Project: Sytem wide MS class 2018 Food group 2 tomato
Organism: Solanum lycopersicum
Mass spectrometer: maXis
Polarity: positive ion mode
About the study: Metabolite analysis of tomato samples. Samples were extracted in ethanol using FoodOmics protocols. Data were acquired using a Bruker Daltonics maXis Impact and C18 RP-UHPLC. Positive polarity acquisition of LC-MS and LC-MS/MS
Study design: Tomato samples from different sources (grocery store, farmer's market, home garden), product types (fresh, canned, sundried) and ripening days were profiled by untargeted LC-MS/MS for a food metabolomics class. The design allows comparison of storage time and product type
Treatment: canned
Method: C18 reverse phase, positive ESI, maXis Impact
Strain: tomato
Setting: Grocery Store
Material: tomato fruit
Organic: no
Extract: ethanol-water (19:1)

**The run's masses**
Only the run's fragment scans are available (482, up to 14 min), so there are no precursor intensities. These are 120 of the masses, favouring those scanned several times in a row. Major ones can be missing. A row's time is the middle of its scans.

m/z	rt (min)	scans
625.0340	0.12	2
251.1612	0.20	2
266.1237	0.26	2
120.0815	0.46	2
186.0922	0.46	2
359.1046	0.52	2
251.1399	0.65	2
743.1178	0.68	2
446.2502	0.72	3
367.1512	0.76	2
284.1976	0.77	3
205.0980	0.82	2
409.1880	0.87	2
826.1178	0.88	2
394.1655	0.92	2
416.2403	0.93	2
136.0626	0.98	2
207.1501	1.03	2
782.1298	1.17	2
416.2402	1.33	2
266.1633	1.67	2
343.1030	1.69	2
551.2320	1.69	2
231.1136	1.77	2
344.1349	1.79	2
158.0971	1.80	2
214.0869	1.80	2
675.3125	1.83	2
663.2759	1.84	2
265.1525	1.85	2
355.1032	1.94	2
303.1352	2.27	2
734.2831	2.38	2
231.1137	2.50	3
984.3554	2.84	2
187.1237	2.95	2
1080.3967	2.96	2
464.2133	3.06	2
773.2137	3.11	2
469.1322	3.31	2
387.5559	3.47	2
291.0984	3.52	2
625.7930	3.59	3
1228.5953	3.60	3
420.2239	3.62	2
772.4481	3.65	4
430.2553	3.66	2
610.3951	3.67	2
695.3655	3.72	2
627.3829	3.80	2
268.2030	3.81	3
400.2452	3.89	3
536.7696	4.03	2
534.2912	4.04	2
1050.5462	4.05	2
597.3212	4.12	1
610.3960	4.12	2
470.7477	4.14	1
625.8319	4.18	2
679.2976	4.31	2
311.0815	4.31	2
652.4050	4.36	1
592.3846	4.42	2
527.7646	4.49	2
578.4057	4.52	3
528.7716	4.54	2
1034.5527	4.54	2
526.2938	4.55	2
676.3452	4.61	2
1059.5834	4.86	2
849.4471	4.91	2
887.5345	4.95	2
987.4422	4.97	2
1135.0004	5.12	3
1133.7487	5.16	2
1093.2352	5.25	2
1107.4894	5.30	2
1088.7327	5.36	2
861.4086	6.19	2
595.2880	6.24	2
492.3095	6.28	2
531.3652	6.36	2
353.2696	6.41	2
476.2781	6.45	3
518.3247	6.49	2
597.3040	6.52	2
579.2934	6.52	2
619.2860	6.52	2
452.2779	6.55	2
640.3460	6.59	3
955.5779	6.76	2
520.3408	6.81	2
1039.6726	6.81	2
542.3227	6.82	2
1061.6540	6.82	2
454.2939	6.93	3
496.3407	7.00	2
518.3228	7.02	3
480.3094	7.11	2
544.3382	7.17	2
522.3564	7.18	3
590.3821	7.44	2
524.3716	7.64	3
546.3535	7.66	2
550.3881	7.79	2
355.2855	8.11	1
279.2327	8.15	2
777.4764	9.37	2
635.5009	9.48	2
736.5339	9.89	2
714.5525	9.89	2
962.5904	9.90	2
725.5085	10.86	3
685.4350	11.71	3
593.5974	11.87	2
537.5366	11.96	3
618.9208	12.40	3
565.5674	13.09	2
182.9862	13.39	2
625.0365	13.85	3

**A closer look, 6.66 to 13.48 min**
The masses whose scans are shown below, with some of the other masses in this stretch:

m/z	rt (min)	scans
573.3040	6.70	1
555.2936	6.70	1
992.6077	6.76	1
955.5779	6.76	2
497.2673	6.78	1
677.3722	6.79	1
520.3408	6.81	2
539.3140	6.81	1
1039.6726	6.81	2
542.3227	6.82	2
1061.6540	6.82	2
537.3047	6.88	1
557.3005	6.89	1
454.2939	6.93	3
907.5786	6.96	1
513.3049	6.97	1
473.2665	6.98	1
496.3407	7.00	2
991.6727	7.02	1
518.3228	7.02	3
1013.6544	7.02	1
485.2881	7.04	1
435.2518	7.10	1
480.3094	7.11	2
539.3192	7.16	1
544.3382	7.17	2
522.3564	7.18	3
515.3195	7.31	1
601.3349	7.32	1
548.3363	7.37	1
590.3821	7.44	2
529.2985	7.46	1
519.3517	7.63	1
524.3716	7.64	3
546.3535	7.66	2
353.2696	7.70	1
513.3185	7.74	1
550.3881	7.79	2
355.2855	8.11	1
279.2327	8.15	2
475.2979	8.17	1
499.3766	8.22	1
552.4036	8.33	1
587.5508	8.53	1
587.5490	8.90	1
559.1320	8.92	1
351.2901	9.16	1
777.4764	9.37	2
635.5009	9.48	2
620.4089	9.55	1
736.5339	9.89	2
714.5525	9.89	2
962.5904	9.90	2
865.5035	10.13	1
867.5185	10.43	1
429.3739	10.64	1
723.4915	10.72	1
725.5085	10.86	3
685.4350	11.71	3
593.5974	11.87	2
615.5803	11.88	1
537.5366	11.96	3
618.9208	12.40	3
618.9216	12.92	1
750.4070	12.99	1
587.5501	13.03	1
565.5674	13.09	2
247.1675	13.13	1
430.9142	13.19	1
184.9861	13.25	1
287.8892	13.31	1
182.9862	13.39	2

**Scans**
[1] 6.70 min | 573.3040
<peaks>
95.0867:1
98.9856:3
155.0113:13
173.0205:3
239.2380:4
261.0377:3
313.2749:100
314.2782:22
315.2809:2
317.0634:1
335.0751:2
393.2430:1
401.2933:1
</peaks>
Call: Probably LPI 16:0, C25H49O12P, as [M+H]+.
Peak formulas, by exact mass: 155.0113 C3H8O5P+; 239.2380 C16H31O+; 313.2749 C19H37O3+

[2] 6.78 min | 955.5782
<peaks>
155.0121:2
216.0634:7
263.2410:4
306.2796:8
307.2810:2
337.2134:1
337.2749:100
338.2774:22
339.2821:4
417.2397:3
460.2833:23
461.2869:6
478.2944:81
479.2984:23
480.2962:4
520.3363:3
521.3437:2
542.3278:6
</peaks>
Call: Best ion formula, uncertain: C46H89N2O14P2+. Likely class: Glycerophospholipids.
Peak formulas, by exact mass: 216.0634 C5H15NO6P+; 306.2796 C20H36NO+; 337.2749 C21H37O3+; 460.2833 C23H43NO6P+; 478.2944 C23H45NO7P+; 542.3278 C28H49NO7P+

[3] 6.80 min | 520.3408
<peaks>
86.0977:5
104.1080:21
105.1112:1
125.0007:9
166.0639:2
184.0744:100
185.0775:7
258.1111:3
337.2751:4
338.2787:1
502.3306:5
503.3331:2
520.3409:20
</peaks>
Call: LPC 18:2, C26H50NO7P, [M+H]+; lysophosphatidylcholine by its class-specific fragments.
Peak formulas, by exact mass: 86.0977 C5H12N+; 104.1080 C5H14NO+; 125.0007 C2H6O4P+; 184.0744 C5H15NO4P+; 502.3306 C26H49NO6P+ loss of H2O; 520.3409 C26H51NO7P+ (precursor)

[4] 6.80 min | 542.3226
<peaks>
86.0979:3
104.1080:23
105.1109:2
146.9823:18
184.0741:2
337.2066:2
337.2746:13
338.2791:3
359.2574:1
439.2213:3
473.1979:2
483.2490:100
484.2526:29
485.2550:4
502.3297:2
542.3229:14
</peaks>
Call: Elutes with scan 3, and the two masses fit one molecule, C26H50NO7P, as [M+H]+ there and [M+Na]+ here. So this ion is probably C26H50NNaO7P+.
Peak formulas, by exact mass: 104.1080 C5H14NO+; 146.9823 C2H5NaO4P+; 483.2490 C23H41NaO7P+ loss of C3H9N; 542.3229 C26H50NNaO7P+ (precursor)

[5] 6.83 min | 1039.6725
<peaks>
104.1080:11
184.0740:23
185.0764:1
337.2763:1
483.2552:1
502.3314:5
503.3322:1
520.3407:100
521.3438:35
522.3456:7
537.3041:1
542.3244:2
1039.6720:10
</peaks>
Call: Appears at about the same time as scan 3, and the two masses fit one molecule, C26H50NO7P, as [M+H]+ there and [2M+H]+ here. The ion is then C52H101N2O14P2+.

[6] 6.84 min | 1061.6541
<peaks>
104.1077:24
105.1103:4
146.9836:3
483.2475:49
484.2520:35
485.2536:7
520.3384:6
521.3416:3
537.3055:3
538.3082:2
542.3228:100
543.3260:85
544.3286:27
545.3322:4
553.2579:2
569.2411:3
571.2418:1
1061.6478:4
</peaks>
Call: Comes out with scan 3, and the two masses fit one molecule, C26H50NO7P, as [M+H]+ there and [2M+Na]+ here. So this ion is probably C52H100N2NaO14P2+.

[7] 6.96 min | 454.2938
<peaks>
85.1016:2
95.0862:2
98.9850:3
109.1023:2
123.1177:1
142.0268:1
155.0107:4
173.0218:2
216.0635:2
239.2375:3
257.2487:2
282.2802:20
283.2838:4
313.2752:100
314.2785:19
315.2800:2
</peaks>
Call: LPE 16:0, C21H44NO7P, [M+H]+; lysophosphatidylethanolamine by its class-specific fragments.
Peak formulas, by exact mass: 155.0107 C3H8O5P+; 282.2802 C18H36NO+; 313.2752 C19H37O3+

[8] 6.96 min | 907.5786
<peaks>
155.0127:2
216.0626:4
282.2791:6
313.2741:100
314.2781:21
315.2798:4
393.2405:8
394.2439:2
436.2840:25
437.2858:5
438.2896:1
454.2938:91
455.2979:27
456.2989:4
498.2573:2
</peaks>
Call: Elutes with scan 7, and the two masses fit one molecule, C21H44NO7P, as [M+H]+ there and [2M+H]+ here. That would make the ion C42H89N2O14P2+.
Peak formulas, by exact mass: 313.2741 C19H37O3+; 436.2840 C21H43NO6P+

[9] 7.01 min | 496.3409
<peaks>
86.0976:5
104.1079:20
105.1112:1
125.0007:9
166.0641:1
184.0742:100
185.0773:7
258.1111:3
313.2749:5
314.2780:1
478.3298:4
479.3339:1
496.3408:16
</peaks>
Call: Level 3: LPC 16:0 | C24H50NO7P | [M+H]+.
Peak formulas, by exact mass: 86.0976 C5H12N+; 104.1079 C5H14NO+; 125.0007 C2H6O4P+; 184.0742 C5H15NO4P+; 313.2749 C19H37O3+; 478.3298 C24H49NO6P+ loss of H2O; 496.3408 C24H51NO7P+ (precursor)

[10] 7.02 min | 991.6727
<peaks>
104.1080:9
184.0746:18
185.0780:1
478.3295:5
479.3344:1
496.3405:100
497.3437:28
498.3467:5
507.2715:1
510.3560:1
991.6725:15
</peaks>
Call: Elutes with scan 9, and together they fit one molecule, C24H50NO7P, as [M+H]+ there and [2M+H]+ here. The ion is then C48H101N2O14P2+.
Peak formulas, by exact mass: 104.1080 C5H14NO+; 184.0746 C5H15NO4P+; 478.3295 C24H49NO6P+; 991.6725 C48H101N2O14P2+ (precursor)

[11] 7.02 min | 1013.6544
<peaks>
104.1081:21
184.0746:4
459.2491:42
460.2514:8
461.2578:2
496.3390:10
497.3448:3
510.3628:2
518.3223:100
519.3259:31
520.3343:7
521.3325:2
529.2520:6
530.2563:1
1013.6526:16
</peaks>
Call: Elutes with scan 9, and together they fit one molecule, C24H50NO7P, as [M+H]+ there and [2M+Na]+ here. That would make the ion C48H100N2NaO14P2+.
Peak formulas, by exact mass: 104.1081 C5H14NO+

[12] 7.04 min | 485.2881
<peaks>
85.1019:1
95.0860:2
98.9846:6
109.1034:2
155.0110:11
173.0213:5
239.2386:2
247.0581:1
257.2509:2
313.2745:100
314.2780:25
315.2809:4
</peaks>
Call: Lipid LPG 16:0 (C22H45O9P, [M+H]+), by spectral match.
Peak formulas, by exact mass: 155.0110 C3H8O5P+; 173.0213 C3H10O6P+; 239.2386 C16H31O+; 247.0581 C6H16O8P+; 313.2745 C19H37O3+

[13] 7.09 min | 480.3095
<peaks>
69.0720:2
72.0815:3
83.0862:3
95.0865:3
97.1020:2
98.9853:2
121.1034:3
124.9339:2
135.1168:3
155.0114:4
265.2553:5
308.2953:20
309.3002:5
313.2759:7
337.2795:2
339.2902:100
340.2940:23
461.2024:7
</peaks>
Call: Level 3: LPE 18:1 | C23H46NO7P | [M+H]+.
Peak formulas, by exact mass: 265.2553 C18H33O+; 308.2953 C20H38NO+; 313.2759 C19H37O3+; 339.2902 C21H39O3+

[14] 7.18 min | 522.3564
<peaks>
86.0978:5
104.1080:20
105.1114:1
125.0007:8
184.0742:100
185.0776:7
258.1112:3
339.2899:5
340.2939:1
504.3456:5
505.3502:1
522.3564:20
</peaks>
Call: [M+H]+ of LPC 18:1, C26H52NO7P (rule-based lipid annotation).
Peak formulas, by exact mass: 86.0978 C5H12N+; 104.1080 C5H14NO+; 125.0007 C2H6O4P+; 184.0742 C5H15NO4P+; 339.2899 C21H39O3+; 504.3456 C26H51NO6P+ loss of H2O; 522.3564 C26H53NO7P+ (precursor)

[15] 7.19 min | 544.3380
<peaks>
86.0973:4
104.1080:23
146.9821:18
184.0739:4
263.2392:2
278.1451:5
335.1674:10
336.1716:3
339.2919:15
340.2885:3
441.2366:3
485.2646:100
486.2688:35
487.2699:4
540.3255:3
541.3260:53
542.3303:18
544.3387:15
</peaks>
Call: Appears at about the same time as scan 14, and together they fit one molecule, C26H52NO7P, as [M+H]+ there and [M+Na]+ here. So this ion is probably C26H52NNaO7P+.
Peak formulas, by exact mass: 86.0973 C5H12N+; 104.1080 C5H14NO+; 146.9821 C2H5NaO4P+; 339.2919 C21H39O3+; 485.2646 C23H43NaO7P+ loss of C3H9N; 544.3387 C26H52NNaO7P+ (precursor)

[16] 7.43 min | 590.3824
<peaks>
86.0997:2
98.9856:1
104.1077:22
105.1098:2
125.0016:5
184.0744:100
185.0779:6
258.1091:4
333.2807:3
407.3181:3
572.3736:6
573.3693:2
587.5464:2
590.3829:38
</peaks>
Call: C30H57NO8P+; most likely C30H56NO8P as [M+H]+. No structure assigned.
Peak formulas, by exact mass: 104.1077 C5H14NO+; 184.0744 C5H15NO4P+; 572.3736 C30H55NO7P+ loss of H2O; 590.3829 C30H57NO8P+ (precursor)
Chance of each structure for C30H56NO8P [M+H]+: CCCCCc1oc(CCCCCCCCCCC(=O)OCC(O)COP(=O)([O-])OCC[N+](C)(C)C)c(C)c1C (in silico), p=0.13; CCCCCc1oc(CCCCCCCCCCC(=O)OC(CO)COP(=O)([O-])OCC[N+](C)(C)C)c(C)c1C (in silico), p=0.07; not listed, p=0.80

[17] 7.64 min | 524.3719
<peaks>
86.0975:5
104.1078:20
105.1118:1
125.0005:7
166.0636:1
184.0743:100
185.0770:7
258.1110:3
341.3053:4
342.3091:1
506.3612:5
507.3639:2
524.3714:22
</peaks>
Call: Lipid: LPC 18:0 (C26H54NO7P, [M+H]+).
Peak formulas, by exact mass: 86.0975 C5H12N+; 104.1078 C5H14NO+; 125.0005 C2H6O4P+; 184.0743 C5H15NO4P+; 341.3053 C21H41O3+; 506.3612 C26H53NO6P+ loss of H2O; 524.3714 C26H55NO7P+ (precursor)

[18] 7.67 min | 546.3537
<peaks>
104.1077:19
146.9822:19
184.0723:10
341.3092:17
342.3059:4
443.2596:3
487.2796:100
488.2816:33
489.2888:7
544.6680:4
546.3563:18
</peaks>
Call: Appears at about the same time as scan 17, and together they fit one molecule, C26H54NO7P, as [M+H]+ there and [M+Na]+ here. So this ion is probably C26H54NNaO7P+.

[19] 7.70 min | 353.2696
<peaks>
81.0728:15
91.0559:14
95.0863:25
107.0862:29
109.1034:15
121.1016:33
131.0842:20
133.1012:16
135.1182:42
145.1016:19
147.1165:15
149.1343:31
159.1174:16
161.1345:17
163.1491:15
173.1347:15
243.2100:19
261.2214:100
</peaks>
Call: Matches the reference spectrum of MG 18:3: C21H36O4, ion [M+H]+.
Peak formulas, by exact mass: 95.0863 C7H11+; 107.0862 C8H11+; 121.1016 C9H13+; 133.1012 C10H13+; 135.1182 C10H15+; 145.1016 C11H13+; 149.1343 C11H17+; 159.1174 C12H15+; 163.1491 C12H19+

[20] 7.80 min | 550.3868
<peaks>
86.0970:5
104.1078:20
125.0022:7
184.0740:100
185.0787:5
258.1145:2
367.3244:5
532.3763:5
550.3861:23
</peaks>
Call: lysophosphatidylcholine; LPC 20:1; C28H56NO7P; [M+H]+.
Peak formulas, by exact mass: 86.0970 C5H12N+; 104.1078 C5H14NO+; 184.0740 C5H15NO4P+; 367.3244 C23H43O3+; 550.3861 C28H57NO7P+ (precursor)

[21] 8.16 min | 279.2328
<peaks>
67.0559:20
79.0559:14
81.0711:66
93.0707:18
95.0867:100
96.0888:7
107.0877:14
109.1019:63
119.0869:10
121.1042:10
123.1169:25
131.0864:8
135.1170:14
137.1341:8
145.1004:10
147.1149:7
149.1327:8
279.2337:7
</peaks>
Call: Probably FA 18:3, C18H30O2, as [M+H]+.
Peak formulas, by exact mass: 81.0711 C6H9+; 93.0707 C7H9+; 95.0867 C7H11+; 109.1019 C8H13+; 119.0869 C9H11+; 123.1169 C9H15+; 131.0864 C10H11+; 135.1170 C10H15+; 137.1341 C10H17+; 149.1327 C11H17+; 279.2337 C18H31O2+ (precursor)

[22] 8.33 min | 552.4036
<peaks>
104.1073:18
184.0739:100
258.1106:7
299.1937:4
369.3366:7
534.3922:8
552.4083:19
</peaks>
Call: Lipid: LPC 20:0 (C28H58NO7P, [M+H]+). The spectrum gives chain length, not branching or attachment site.
Peak formulas, by exact mass: 104.1073 C5H14NO+; 184.0739 C5H15NO4P+; 258.1106 C8H21NO6P+; 369.3366 C23H45O3+; 534.3922 C28H57NO6P+ loss of H2O; 552.4083 C28H59NO7P+ (precursor)

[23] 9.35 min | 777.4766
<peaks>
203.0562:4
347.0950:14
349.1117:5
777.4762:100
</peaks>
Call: Best ion formula, uncertain: C41H70NaO12+. A better scan would help confirm this.
Peak formulas, by exact mass: 203.0562 C8H11O6+; 347.0950 C21H15O5+; 349.1117 C12H22NaO10+; 777.4762 C41H70NaO12+ (precursor)

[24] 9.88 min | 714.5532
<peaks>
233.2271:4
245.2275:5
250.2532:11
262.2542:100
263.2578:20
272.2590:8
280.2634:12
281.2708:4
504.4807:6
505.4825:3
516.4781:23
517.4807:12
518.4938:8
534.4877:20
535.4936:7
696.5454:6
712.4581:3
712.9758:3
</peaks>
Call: A weak lead: HexCer 34:2;O3, C40H75NO9, [M+H]+.
Peak formulas, by exact mass: 233.2271 C17H29+; 245.2275 C18H29+; 250.2532 C17H32N+; 262.2542 C18H32N+; 272.2590 C16H34NO2+; 504.4807 C33H62NO2+; 517.4807 C38H61+; 518.4938 C34H64NO2+; 696.5454 C40H74NO8+ loss of H2O

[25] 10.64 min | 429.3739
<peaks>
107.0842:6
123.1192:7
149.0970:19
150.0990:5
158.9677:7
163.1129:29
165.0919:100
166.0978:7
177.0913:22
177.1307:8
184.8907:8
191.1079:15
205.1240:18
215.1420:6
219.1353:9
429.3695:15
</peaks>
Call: Ion formula C29H49O2+; adduct and structure open.
Peak formulas, by exact mass: 149.0970 C10H13O+; 163.1129 C11H15O+; 165.0919 C10H13O2+; 177.0913 C11H13O2+; 191.1079 C12H15O2+; 205.1240 C13H17O2+
Chance of each structure for C29H48O2 [M+H]+: Cc1c(C)c2c(c(C)c1O)CCC(C)(C=CCC(C)CCCC(C)CCCC(C)C)O2, p=0.26; not listed, p=0.74

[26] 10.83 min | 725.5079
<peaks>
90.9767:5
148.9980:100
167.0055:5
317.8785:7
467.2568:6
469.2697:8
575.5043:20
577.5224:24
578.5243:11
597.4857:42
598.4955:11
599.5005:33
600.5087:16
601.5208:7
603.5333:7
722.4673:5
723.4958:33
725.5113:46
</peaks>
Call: C39H75NaO8P+; most likely C39H75O8P as [M+Na]+. No structure assigned.
Peak formulas, by exact mass: 148.9980 C2H7NaO4P+; 467.2568 C23H41NaO6P+; 469.2697 C23H43NaO6P+; 601.5208 C37H70NaO4+; 603.5333 C37H72NaO4+; 725.5113 C39H75NaO8P+ (precursor)

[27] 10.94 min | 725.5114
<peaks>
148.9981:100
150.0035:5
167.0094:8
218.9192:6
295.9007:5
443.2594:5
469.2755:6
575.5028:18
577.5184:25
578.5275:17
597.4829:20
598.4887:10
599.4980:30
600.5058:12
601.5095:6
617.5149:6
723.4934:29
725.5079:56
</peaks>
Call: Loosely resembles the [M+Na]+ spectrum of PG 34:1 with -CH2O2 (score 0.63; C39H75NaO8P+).

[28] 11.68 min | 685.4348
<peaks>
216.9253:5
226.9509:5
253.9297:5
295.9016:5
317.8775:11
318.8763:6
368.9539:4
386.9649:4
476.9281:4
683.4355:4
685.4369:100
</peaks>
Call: Best ion formula, uncertain: C42H63NaO4P+. This ion alone may not settle the call.

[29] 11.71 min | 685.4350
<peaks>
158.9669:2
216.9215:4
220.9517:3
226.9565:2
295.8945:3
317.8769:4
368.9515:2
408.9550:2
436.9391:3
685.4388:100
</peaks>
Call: Ion formula C42H63NaO4P+; adduct and structure open. This ion alone may not settle the call.

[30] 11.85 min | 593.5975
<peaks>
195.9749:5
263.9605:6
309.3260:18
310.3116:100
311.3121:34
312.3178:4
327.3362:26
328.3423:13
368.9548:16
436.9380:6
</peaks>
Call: Likely CCCCCCCCCCCCCCCCCC(=O)NCCNC(=O)CCCCCCCCCCCCCCCCC or a close isomer (C38H76N2O2, [M+H]+).

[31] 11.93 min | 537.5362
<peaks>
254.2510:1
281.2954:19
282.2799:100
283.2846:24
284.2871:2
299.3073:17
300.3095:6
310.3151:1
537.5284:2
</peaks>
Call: Tentatively N-[2-(hexadecanoylamino)ethyl]hexadecanamide, CCCCCCCCCCCCCCCC(=O)NCCNC(=O)CCCCCCCCCCCCCCC or a related isomer (C34H68N2O2, [M+H]+).
Peak formulas, by exact mass: 281.2954 C18H37N2+; 282.2799 C18H36NO+; 299.3073 C18H39N2O+

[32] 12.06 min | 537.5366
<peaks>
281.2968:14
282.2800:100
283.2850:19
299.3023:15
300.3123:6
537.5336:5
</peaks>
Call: Tentatively N-[2-(hexadecanoylamino)ethyl]hexadecanamide, CCCCCCCCCCCCCCCC(=O)NCCNC(=O)CCCCCCCCCCCCCCC or a related isomer (C34H68N2O2, [M+H]+).
Peak formulas, by exact mass: 281.2968 C18H37N2+; 282.2800 C18H36NO+; 537.5336 C34H69N2O2+ (precursor)

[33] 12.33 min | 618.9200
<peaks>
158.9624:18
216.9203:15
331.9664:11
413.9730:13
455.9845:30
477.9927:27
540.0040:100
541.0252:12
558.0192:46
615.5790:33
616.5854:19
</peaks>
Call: Reads as inorganic or metal-containing ion. A better scan would help confirm this.

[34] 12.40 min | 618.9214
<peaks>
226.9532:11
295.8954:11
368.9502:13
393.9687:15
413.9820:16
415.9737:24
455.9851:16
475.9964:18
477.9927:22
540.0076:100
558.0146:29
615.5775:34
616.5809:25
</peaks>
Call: Reads as inorganic or metal-containing ion. A better scan would help confirm this.

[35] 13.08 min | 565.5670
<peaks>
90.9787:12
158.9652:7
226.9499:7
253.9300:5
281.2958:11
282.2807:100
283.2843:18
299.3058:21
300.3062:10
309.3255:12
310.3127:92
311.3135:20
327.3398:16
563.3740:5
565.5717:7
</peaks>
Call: Likely N-[2-(hexadecanoylamino)ethyl]octadecanamide, CCCCCCCCCCCCCCCCCC(=O)NCCNC(=O)CCCCCCCCCCCCCCC or a close isomer (C36H72N2O2, [M+H]+).
Peak formulas, by exact mass: 281.2958 C18H37N2+; 282.2807 C18H36NO+; 310.3127 C20H40NO+; 327.3398 C20H43N2O+; 565.5717 C36H73N2O2+ (precursor)

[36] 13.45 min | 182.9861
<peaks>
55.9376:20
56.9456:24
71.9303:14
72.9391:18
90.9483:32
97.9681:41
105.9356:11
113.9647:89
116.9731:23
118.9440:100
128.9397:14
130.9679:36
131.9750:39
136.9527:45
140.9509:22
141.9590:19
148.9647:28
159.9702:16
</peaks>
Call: Reads as inorganic or metal-containing ion.

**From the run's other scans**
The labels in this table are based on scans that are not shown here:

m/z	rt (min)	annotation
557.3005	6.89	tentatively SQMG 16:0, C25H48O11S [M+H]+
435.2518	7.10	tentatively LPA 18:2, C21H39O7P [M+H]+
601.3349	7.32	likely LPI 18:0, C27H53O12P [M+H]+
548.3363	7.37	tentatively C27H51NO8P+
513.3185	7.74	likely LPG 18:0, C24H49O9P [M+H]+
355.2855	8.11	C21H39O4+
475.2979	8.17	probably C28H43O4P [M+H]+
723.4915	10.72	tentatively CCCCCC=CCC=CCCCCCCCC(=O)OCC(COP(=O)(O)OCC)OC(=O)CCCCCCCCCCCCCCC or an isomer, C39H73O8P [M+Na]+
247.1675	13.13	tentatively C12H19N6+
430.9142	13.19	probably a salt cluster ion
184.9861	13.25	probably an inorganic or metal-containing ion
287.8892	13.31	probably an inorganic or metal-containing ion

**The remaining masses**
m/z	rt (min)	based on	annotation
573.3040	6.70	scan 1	likely LPI 16:0, C25H49O12P [M+H]+
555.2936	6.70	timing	probably [M+H-H2O]+ of the molecule that gives 573.3040 (likely LPI 16:0)
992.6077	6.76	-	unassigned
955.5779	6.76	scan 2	tentatively C46H89N2O14P2+
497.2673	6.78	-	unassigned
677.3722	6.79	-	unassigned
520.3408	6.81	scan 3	LPC 18:2, C26H50NO7P [M+H]+
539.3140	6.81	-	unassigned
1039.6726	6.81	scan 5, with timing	probably [2M+H]+ of the molecule that gives 520.3408 (LPC 18:2)
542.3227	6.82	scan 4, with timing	probably [M+Na]+ of the molecule that gives 520.3408 (LPC 18:2)
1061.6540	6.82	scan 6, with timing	probably [2M+Na]+ of the molecule that gives 520.3408 (LPC 18:2)
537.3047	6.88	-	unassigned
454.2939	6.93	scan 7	LPE 16:0, C21H44NO7P [M+H]+
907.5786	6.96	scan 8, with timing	probably [2M+H]+ of the molecule that gives 454.2939 (LPE 16:0)
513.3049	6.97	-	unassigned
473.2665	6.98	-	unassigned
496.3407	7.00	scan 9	LPC 16:0, C24H50NO7P [M+H]+
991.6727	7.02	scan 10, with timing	probably [2M+H]+ of the molecule that gives 496.3407 (LPC 16:0)
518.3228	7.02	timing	probably [M+Na]+ of the molecule that gives 496.3407 (LPC 16:0)
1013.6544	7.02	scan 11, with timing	probably [2M+Na]+ of the molecule that gives 496.3407 (LPC 16:0)
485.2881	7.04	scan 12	putatively LPG 16:0, C22H45O9P [M+H]+
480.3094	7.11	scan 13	LPE 18:1, C23H46NO7P [M+H]+
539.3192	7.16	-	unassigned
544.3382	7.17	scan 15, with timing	probably [M+Na]+ of the molecule that gives 522.3564 (LPC 18:1)
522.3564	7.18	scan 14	LPC 18:1, C26H52NO7P [M+H]+
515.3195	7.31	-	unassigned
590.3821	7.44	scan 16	probably C30H56NO8P [M+H]+
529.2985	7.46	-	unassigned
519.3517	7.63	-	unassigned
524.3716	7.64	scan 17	LPC 18:0, C26H54NO7P [M+H]+
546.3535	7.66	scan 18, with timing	probably [M+Na]+ of the molecule that gives 524.3716 (LPC 18:0)
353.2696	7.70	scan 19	putatively MG 18:3, C21H36O4 [M+H]+
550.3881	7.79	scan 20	LPC 20:1, C28H56NO7P [M+H]+
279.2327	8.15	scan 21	likely FA 18:3, C18H30O2 [M+H]+
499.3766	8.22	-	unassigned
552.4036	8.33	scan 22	LPC 20:0, C28H58NO7P [M+H]+
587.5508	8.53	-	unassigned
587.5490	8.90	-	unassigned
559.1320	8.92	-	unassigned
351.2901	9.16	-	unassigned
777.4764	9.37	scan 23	tentatively C41H70NaO12+
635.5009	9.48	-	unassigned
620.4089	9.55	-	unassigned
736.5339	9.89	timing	probably [M+Na]+ of the molecule that gives 714.5525 (tentatively HexCer 34:2;O3)
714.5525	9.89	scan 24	tentatively HexCer 34:2;O3, C40H75NO9 [M+H]+
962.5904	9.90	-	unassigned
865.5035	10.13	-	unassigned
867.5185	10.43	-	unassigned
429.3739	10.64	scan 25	C29H49O2+
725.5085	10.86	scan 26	probably C39H75O8P [M+Na]+
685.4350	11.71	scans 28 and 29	tentatively C42H63NaO4P+
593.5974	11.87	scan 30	likely CCCCCCCCCCCCCCCCCC(=O)NCCNC(=O)CCCCCCCCCCCCCCCCC or an isomer, C38H76N2O2 [M+H]+, usually a lab contaminant
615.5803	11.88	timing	probably [M+Na]+ of the molecule that gives 593.5974 (C38H76N2O2), usually a lab contaminant
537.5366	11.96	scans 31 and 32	tentatively N-[2-(hexadecanoylamino)ethyl]hexadecanamide or an isomer, C34H68N2O2 [M+H]+, usually a lab contaminant
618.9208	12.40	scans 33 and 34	probably an inorganic or metal-containing ion
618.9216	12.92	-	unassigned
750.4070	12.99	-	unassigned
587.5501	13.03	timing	probably [M+Na]+ of the molecule that gives 565.5674 (likely N-[2-(hexadecanoylamino)ethyl]octadecanamide or an isomer), usually a lab contaminant
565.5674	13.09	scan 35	likely N-[2-(hexadecanoylamino)ethyl]octadecanamide or an isomer, C36H72N2O2 [M+H]+, usually a lab contaminant
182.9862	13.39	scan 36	probably an inorganic or metal-containing ion

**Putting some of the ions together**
- At 6.70 min, 2 masses probably come from one molecule, likely LPI 16:0 (C25H49O12P): 573.3040 [M+H]+ and 555.2936 [M+H-H2O]+.
- At 6.81 min, 4 masses probably come from one molecule, LPC 18:2 (C26H50NO7P): 520.3408 [M+H]+, 542.3227 [M+Na]+, 1039.6726 [2M+H]+ and 1061.6540 [2M+Na]+.
- At 6.93 min, 2 masses probably come from one molecule, LPE 16:0 (C21H44NO7P): 454.2939 [M+H]+ and 907.5786 [2M+H]+.
- At 7.00 min, 4 masses probably come from one molecule, LPC 16:0 (C24H50NO7P): 496.3407 [M+H]+, 518.3228 [M+Na]+, 991.6727 [2M+H]+ and 1013.6544 [2M+Na]+.
- At 7.18 min, 2 masses probably come from one molecule, LPC 18:1 (C26H52NO7P): 522.3564 [M+H]+ and 544.3382 [M+Na]+.
- At 7.64 min, 2 masses probably come from one molecule, LPC 18:0 (C26H54NO7P): 524.3716 [M+H]+ and 546.3535 [M+Na]+.
- At 9.89 min, 2 masses probably come from one molecule, tentatively HexCer 34:2;O3 (C40H75NO9): 714.5525 [M+H]+ and 736.5339 [M+Na]+.
- At 11.87 min, 2 masses probably come from one molecule, likely CCCCCCCCCCCCCCCCCC(=O)NCCNC(=O)CCCCCCCCCCCCCCCCC or an isomer (C38H76N2O2), usually a lab contaminant: 593.5974 [M+H]+ and 615.5803 [M+Na]+.
- At 13.09 min, 2 masses probably come from one molecule, likely N-[2-(hexadecanoylamino)ethyl]octadecanamide or an isomer (C36H72N2O2), usually a lab contaminant: 565.5674 [M+H]+ and 587.5501 [M+Na]+.